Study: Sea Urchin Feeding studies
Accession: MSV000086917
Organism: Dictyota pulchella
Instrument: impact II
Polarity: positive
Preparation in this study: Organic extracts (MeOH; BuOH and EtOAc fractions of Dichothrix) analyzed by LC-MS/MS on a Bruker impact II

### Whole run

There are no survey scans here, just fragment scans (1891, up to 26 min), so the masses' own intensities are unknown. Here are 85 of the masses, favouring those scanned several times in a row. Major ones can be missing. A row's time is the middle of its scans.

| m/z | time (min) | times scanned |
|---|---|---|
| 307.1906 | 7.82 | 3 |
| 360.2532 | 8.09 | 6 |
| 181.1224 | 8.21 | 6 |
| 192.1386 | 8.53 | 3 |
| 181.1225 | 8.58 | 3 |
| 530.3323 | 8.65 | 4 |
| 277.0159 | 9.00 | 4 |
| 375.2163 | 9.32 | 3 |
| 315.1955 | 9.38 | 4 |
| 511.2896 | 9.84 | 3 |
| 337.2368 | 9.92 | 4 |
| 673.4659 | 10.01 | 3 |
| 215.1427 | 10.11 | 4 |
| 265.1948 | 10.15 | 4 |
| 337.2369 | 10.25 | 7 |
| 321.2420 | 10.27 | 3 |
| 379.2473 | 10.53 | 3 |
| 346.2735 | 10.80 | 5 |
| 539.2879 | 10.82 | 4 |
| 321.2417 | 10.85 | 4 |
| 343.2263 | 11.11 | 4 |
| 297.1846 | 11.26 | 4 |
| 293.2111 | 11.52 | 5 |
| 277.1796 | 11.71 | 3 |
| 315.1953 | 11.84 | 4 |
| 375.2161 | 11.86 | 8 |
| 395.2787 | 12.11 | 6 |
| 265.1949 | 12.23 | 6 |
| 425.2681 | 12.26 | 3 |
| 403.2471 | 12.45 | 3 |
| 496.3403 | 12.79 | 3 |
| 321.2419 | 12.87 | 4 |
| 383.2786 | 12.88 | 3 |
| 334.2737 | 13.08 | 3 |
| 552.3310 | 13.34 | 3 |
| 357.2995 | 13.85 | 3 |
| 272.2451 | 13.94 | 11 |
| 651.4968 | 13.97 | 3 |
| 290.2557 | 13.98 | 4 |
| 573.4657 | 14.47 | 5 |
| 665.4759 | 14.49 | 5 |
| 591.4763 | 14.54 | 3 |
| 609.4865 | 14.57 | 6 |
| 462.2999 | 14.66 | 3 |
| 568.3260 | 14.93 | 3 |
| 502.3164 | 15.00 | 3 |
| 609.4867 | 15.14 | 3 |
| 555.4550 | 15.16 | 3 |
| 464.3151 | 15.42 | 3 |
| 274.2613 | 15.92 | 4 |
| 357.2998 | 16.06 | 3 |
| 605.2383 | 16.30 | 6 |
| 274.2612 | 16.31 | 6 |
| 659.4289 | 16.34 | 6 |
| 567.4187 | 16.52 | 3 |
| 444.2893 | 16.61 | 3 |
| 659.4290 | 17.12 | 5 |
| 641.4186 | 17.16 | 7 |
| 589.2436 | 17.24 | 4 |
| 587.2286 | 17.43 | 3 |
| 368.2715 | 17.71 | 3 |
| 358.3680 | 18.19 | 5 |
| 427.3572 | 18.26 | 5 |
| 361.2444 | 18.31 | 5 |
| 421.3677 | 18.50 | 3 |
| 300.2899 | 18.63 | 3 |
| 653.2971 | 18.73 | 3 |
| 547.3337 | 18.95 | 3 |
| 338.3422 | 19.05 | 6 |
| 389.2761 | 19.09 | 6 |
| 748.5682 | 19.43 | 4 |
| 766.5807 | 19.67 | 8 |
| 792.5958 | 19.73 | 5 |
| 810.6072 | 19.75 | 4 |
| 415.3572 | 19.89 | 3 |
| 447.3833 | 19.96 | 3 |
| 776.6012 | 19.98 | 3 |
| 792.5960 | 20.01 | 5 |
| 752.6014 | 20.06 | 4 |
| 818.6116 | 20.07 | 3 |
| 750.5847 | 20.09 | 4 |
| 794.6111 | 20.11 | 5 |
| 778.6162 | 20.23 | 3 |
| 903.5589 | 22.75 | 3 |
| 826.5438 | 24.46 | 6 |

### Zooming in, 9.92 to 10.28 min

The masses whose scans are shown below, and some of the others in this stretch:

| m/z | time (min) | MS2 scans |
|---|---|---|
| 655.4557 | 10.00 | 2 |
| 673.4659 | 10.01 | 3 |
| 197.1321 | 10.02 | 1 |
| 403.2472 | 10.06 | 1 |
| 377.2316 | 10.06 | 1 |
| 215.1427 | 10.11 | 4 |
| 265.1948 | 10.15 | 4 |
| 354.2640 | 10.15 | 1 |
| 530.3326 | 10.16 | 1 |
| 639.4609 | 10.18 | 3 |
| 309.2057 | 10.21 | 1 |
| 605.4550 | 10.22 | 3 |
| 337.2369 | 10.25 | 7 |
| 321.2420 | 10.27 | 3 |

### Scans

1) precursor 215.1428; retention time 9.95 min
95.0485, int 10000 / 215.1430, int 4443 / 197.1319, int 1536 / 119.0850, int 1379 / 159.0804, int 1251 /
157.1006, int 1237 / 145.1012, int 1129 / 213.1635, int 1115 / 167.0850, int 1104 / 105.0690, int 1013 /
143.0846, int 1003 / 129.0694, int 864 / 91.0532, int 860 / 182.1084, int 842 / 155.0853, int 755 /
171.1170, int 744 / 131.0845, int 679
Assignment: The ion is C15H19O+.
Peak assignments: 215.1430 = C15H19O+ (precursor); 167.0850 = C13H11+; 159.0804 = C11H11O+ (C4H8 lost); 155.0853 = C12H11+ (C3H8O lost); 143.0846 = C11H11+ (C4H8O lost); 129.0694 = C10H9+ (C5H10O lost); 119.0850 = C9H11+ (C6H8O lost); 105.0690 = C8H9+; 95.0485 = C6H7O+; 91.0532 = C7H7+

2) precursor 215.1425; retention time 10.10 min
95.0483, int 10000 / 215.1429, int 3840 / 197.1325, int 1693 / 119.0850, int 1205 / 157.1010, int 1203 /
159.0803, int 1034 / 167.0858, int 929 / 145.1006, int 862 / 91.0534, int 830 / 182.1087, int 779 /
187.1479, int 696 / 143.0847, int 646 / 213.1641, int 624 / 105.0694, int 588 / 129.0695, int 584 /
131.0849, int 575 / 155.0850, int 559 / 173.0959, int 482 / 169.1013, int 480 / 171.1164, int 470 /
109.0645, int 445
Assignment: The ion is C15H19O+.
Peak assignments: 215.1429 = C15H19O+ (precursor); 187.1479 = C14H19+ (CO lost); 173.0959 = C12H13O+ (C3H6 lost); 167.0858 = C13H11+; 159.0803 = C11H11O+ (C4H8 lost); 155.0850 = C12H11+ (C3H8O lost); 143.0847 = C11H11+ (C4H8O lost); 129.0695 = C10H9+ (C5H10O lost); 119.0850 = C9H11+ (C6H8O lost); 109.0645 = C7H9O+; 105.0694 = C8H9+; 95.0483 = C6H7O+; 91.0534 = C7H7+

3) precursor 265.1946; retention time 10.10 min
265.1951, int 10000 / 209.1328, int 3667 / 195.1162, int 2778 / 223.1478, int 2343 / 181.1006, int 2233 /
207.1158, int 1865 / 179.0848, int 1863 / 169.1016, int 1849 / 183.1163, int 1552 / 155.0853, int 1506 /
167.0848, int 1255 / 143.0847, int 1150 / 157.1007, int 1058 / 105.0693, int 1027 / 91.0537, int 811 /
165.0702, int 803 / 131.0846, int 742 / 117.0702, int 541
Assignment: Ion formula probably C20H25+.
Peak assignments: 265.1951 = C20H25+ (precursor); 223.1478 = C17H19+ (C3H6 lost); 209.1328 = C16H17+ (C4H8 lost); 207.1158 = C16H15+ (C4H10 lost); 195.1162 = C15H15+ (C5H10 lost); 181.1006 = C14H13+ (C6H12 lost); 179.0848 = C14H11+ (C6H14 lost); 167.0848 = C13H11+ (C7H14 lost); 165.0702 = C13H9+; 155.0853 = C12H11+; 143.0847 = C11H11+; 117.0702 = C9H9+; 105.0693 = C8H9+; 91.0537 = C7H7+

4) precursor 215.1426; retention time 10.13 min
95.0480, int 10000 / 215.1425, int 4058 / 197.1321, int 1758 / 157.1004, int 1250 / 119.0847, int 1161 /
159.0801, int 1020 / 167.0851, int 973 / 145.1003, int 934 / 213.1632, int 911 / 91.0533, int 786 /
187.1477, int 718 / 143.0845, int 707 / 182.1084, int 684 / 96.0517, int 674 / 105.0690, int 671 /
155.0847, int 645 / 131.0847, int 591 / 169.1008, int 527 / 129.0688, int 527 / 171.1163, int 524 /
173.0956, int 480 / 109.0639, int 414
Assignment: The ion is C15H19O+.
Peak assignments: 215.1425 = C15H19O+ (precursor); 187.1477 = C14H19+ (CO lost); 173.0956 = C12H13O+ (C3H6 lost); 167.0851 = C13H11+; 159.0801 = C11H11O+ (C4H8 lost); 155.0847 = C12H11+ (C3H8O lost); 143.0845 = C11H11+ (C4H8O lost); 129.0688 = C10H9+ (C5H10O lost); 119.0847 = C9H11+ (C6H8O lost); 109.0639 = C7H9O+; 105.0690 = C8H9+; 95.0480 = C6H7O+; 91.0533 = C7H7+

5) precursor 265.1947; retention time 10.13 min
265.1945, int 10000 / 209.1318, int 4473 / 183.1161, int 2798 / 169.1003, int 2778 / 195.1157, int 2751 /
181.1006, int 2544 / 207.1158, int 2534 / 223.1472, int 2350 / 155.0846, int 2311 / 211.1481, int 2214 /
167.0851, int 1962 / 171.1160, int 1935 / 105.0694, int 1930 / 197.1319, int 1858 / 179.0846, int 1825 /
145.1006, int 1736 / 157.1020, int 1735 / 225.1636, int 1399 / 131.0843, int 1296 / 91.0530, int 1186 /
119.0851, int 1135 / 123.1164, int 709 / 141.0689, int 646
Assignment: Ion formula probably C20H25+.
Peak assignments: 265.1945 = C20H25+ (precursor); 225.1636 = C17H21+ (C3H4 lost); 223.1472 = C17H19+ (C3H6 lost); 209.1318 = C16H17+ (C4H8 lost); 207.1158 = C16H15+ (C4H10 lost); 195.1157 = C15H15+ (C5H10 lost); 181.1006 = C14H13+ (C6H12 lost); 179.0846 = C14H11+ (C6H14 lost); 167.0851 = C13H11+ (C7H14 lost); 155.0846 = C12H11+; 141.0689 = C11H9+; 123.1164 = C9H15+; 119.0851 = C9H11+; 105.0694 = C8H9+; 91.0530 = C7H7+

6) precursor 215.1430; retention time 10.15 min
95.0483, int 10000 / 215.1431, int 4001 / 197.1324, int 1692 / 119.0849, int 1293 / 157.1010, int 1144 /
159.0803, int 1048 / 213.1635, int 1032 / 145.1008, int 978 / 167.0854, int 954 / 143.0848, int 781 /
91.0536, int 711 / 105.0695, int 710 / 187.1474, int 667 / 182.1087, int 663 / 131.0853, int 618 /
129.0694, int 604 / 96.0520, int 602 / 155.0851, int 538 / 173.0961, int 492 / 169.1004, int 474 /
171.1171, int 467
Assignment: The ion is C15H19O+.
Peak assignments: 215.1431 = C15H19O+ (precursor); 187.1474 = C14H19+ (CO lost); 173.0961 = C12H13O+ (C3H6 lost); 167.0854 = C13H11+; 159.0803 = C11H11O+ (C4H8 lost); 155.0851 = C12H11+ (C3H8O lost); 143.0848 = C11H11+ (C4H8O lost); 129.0694 = C10H9+ (C5H10O lost); 119.0849 = C9H11+ (C6H8O lost); 105.0695 = C8H9+; 95.0483 = C6H7O+; 91.0536 = C7H7+

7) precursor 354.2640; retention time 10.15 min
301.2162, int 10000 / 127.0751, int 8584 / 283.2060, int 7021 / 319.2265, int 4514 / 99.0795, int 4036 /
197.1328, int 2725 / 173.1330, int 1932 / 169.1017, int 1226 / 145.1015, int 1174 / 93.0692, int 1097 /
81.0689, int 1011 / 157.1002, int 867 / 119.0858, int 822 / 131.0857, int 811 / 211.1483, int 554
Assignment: The ion is C20H36NO4+.
Peak assignments: 319.2265 = C20H31O3+ (H2O + NH3 lost); 301.2162 = C20H29O2+ (2 H2O + NH3 lost); 283.2060 = C20H27O+; 127.0751 = C7H11O2+; 119.0858 = C9H11+; 99.0795 = C6H11O+; 93.0692 = C7H9+; 81.0689 = C6H9+

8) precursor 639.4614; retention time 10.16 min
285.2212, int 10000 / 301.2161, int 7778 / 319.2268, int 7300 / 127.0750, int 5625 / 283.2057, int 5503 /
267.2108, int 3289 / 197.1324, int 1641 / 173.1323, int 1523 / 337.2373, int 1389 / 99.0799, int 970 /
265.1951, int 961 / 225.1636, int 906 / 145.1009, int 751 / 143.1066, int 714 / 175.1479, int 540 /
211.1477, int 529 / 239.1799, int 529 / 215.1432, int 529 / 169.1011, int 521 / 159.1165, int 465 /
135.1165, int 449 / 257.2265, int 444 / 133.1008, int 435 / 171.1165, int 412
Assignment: Tentative formulas, best first: C40H63O6+, score 0.74. Top candidate: [M+H]+ of C40H62O6. Assuming C40H63O6+: peaks explained: 337.2373 C20H33O4+, 319.2268 C20H31O3+, 301.2161 C20H29O2+, 285.2212 C20H29O+, 283.2057 C20H27O+, 267.2108 C20H27+, 265.1951 C20H25+, 257.2265 C19H29+, 225.1636 C17H21+, 215.1432 C15H19O+, 175.1479 C13H19+, 143.1066 C8H15O2+, 127.0750 C7H11O2+, 99.0799 C6H11O+.

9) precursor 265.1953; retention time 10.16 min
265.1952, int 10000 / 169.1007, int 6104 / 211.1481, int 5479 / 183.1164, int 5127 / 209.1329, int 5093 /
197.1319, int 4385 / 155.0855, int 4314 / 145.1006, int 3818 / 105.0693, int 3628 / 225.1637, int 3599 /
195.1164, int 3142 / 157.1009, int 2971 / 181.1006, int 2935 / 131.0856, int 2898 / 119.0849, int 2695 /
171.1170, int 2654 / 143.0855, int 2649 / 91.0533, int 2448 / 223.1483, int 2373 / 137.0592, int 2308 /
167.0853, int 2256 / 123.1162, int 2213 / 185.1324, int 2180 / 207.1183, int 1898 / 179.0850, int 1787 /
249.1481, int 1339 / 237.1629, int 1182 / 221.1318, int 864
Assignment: The ion is C20H25+.
Peak assignments: 265.1952 = C20H25+ (precursor); 237.1629 = C18H21+ (C2H4 lost); 225.1637 = C17H21+ (C3H4 lost); 223.1483 = C17H19+ (C3H6 lost); 221.1318 = C17H17+ (C3H8 lost); 195.1164 = C15H15+ (C5H10 lost); 181.1006 = C14H13+ (C6H12 lost); 179.0850 = C14H11+ (C6H14 lost); 167.0853 = C13H11+ (C7H14 lost); 155.0855 = C12H11+; 143.0855 = C11H11+; 123.1162 = C9H15+; 119.0849 = C9H11+; 105.0693 = C8H9+; 91.0533 = C7H7+

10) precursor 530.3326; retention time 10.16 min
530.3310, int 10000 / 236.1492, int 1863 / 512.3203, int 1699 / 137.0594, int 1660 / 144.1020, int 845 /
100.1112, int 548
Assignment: C27H48NO9+ fits the precursor's mass; [M+H]+ of C27H47NO9. Structure not assigned.
Peak assignments: 530.3310 = C27H48NO9+ (precursor); 512.3203 = C27H46NO8+ (H2O lost); 236.1492 = C10H22NO5+; 144.1020 = C7H14NO2+; 137.0594 = C8H9O2+; 100.1112 = C6H14N+

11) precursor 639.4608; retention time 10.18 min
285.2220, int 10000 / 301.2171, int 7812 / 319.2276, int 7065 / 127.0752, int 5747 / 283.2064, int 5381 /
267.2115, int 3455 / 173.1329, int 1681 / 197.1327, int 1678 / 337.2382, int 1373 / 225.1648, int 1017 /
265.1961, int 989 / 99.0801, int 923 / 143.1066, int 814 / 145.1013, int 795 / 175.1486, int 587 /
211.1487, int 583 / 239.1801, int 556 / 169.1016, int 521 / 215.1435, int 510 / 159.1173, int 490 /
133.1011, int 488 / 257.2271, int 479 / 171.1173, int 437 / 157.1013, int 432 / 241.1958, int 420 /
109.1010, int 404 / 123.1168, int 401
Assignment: Fragments with one fitting formula: 143.1066 C8H15O2+, 127.0752 C7H11O2+, 99.0801 C6H11O+.

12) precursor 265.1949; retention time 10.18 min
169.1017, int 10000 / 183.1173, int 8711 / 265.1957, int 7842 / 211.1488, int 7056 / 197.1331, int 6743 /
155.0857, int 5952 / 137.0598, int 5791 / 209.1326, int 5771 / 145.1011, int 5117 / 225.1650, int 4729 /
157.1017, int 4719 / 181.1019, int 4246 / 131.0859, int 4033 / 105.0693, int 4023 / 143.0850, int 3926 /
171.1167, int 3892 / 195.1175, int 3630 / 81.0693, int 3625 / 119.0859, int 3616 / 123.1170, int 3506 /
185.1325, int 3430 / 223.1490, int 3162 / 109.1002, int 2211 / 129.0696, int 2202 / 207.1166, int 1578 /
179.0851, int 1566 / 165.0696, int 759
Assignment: The ion is C20H25+.
Peak assignments: 265.1957 = C20H25+ (precursor); 209.1326 = C16H17+ (C4H8 lost); 207.1166 = C16H15+ (C4H10 lost); 179.0851 = C14H11+ (C6H14 lost); 165.0696 = C13H9+; 155.0857 = C12H11+; 143.0850 = C11H11+; 129.0696 = C10H9+; 123.1170 = C9H15+; 119.0859 = C9H11+; 109.1002 = C8H13+; 105.0693 = C8H9+; 81.0693 = C6H9+

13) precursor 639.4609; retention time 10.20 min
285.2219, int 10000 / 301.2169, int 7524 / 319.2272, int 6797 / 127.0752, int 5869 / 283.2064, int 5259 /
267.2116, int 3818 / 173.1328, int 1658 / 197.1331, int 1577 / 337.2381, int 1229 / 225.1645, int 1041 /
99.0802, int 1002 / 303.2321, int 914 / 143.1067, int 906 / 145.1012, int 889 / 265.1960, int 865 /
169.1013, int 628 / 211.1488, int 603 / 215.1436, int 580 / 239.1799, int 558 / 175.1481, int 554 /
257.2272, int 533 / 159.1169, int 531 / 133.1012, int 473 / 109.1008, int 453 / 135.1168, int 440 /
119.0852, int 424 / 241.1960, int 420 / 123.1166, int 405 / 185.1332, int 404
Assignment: Fragments with one fitting formula: 143.1067 C8H15O2+, 127.0752 C7H11O2+, 99.0802 C6H11O+.

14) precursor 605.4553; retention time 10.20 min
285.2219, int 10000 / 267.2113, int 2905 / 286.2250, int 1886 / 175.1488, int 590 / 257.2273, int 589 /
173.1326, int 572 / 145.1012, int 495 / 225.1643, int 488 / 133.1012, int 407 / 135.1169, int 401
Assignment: The ion is C40H61O4+.

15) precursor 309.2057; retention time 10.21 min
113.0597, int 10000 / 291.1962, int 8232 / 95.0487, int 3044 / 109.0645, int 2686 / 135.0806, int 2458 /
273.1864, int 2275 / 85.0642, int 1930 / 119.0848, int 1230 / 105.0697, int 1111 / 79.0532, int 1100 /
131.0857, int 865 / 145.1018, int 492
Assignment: The ion is C18H29O4+.
Structure candidates for C18H28O4 [M+H]+, most likely first: 0.11 9-L1-PhytoP (LMFA02030005), CCC1=C(C=CC(O)CCCCCCCC(=O)O)CCC1=O; 0.89 none of these
Peak assignments: 135.0806 = C9H11O+; 119.0848 = C9H11+; 113.0597 = C6H9O2+; 109.0645 = C7H9O+; 105.0697 = C8H9+; 95.0487 = C6H7O+; 85.0642 = C5H9O+; 79.0532 = C6H7+

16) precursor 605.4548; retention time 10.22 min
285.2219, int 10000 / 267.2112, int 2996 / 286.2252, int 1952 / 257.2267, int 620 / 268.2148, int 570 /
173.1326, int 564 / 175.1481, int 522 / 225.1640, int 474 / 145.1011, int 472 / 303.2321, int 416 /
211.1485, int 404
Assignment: The ion is C40H61O4+.

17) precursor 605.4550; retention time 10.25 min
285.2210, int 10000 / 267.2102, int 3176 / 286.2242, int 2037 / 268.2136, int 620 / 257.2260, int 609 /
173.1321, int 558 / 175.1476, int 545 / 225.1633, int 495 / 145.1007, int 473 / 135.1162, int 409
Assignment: The ion is C40H61O4+.
Peak assignments: 285.2210 = C20H29O+; 267.2102 = C20H27+; 257.2260 = C19H29+; 225.1633 = C17H21+; 175.1476 = C13H19+

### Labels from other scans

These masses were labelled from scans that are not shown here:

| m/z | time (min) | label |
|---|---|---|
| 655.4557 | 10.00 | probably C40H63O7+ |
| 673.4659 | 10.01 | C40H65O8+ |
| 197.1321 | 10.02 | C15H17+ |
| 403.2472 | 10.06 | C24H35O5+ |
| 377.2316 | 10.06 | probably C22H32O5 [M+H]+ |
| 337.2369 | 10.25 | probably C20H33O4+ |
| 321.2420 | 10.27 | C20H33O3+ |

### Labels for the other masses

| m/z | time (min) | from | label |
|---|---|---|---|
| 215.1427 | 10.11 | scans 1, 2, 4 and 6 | C15H19O+ |
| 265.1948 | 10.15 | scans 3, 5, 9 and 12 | tentatively C20H25+ |
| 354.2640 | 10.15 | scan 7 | C20H36NO4+ |
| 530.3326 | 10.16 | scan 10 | probably C27H47NO9 [M+H]+ |
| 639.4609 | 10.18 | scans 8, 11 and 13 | unknown |
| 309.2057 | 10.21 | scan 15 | C18H29O4+ |
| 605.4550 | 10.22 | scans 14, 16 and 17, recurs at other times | probably C40H61O4+ (perhaps background, or a peak's tail) |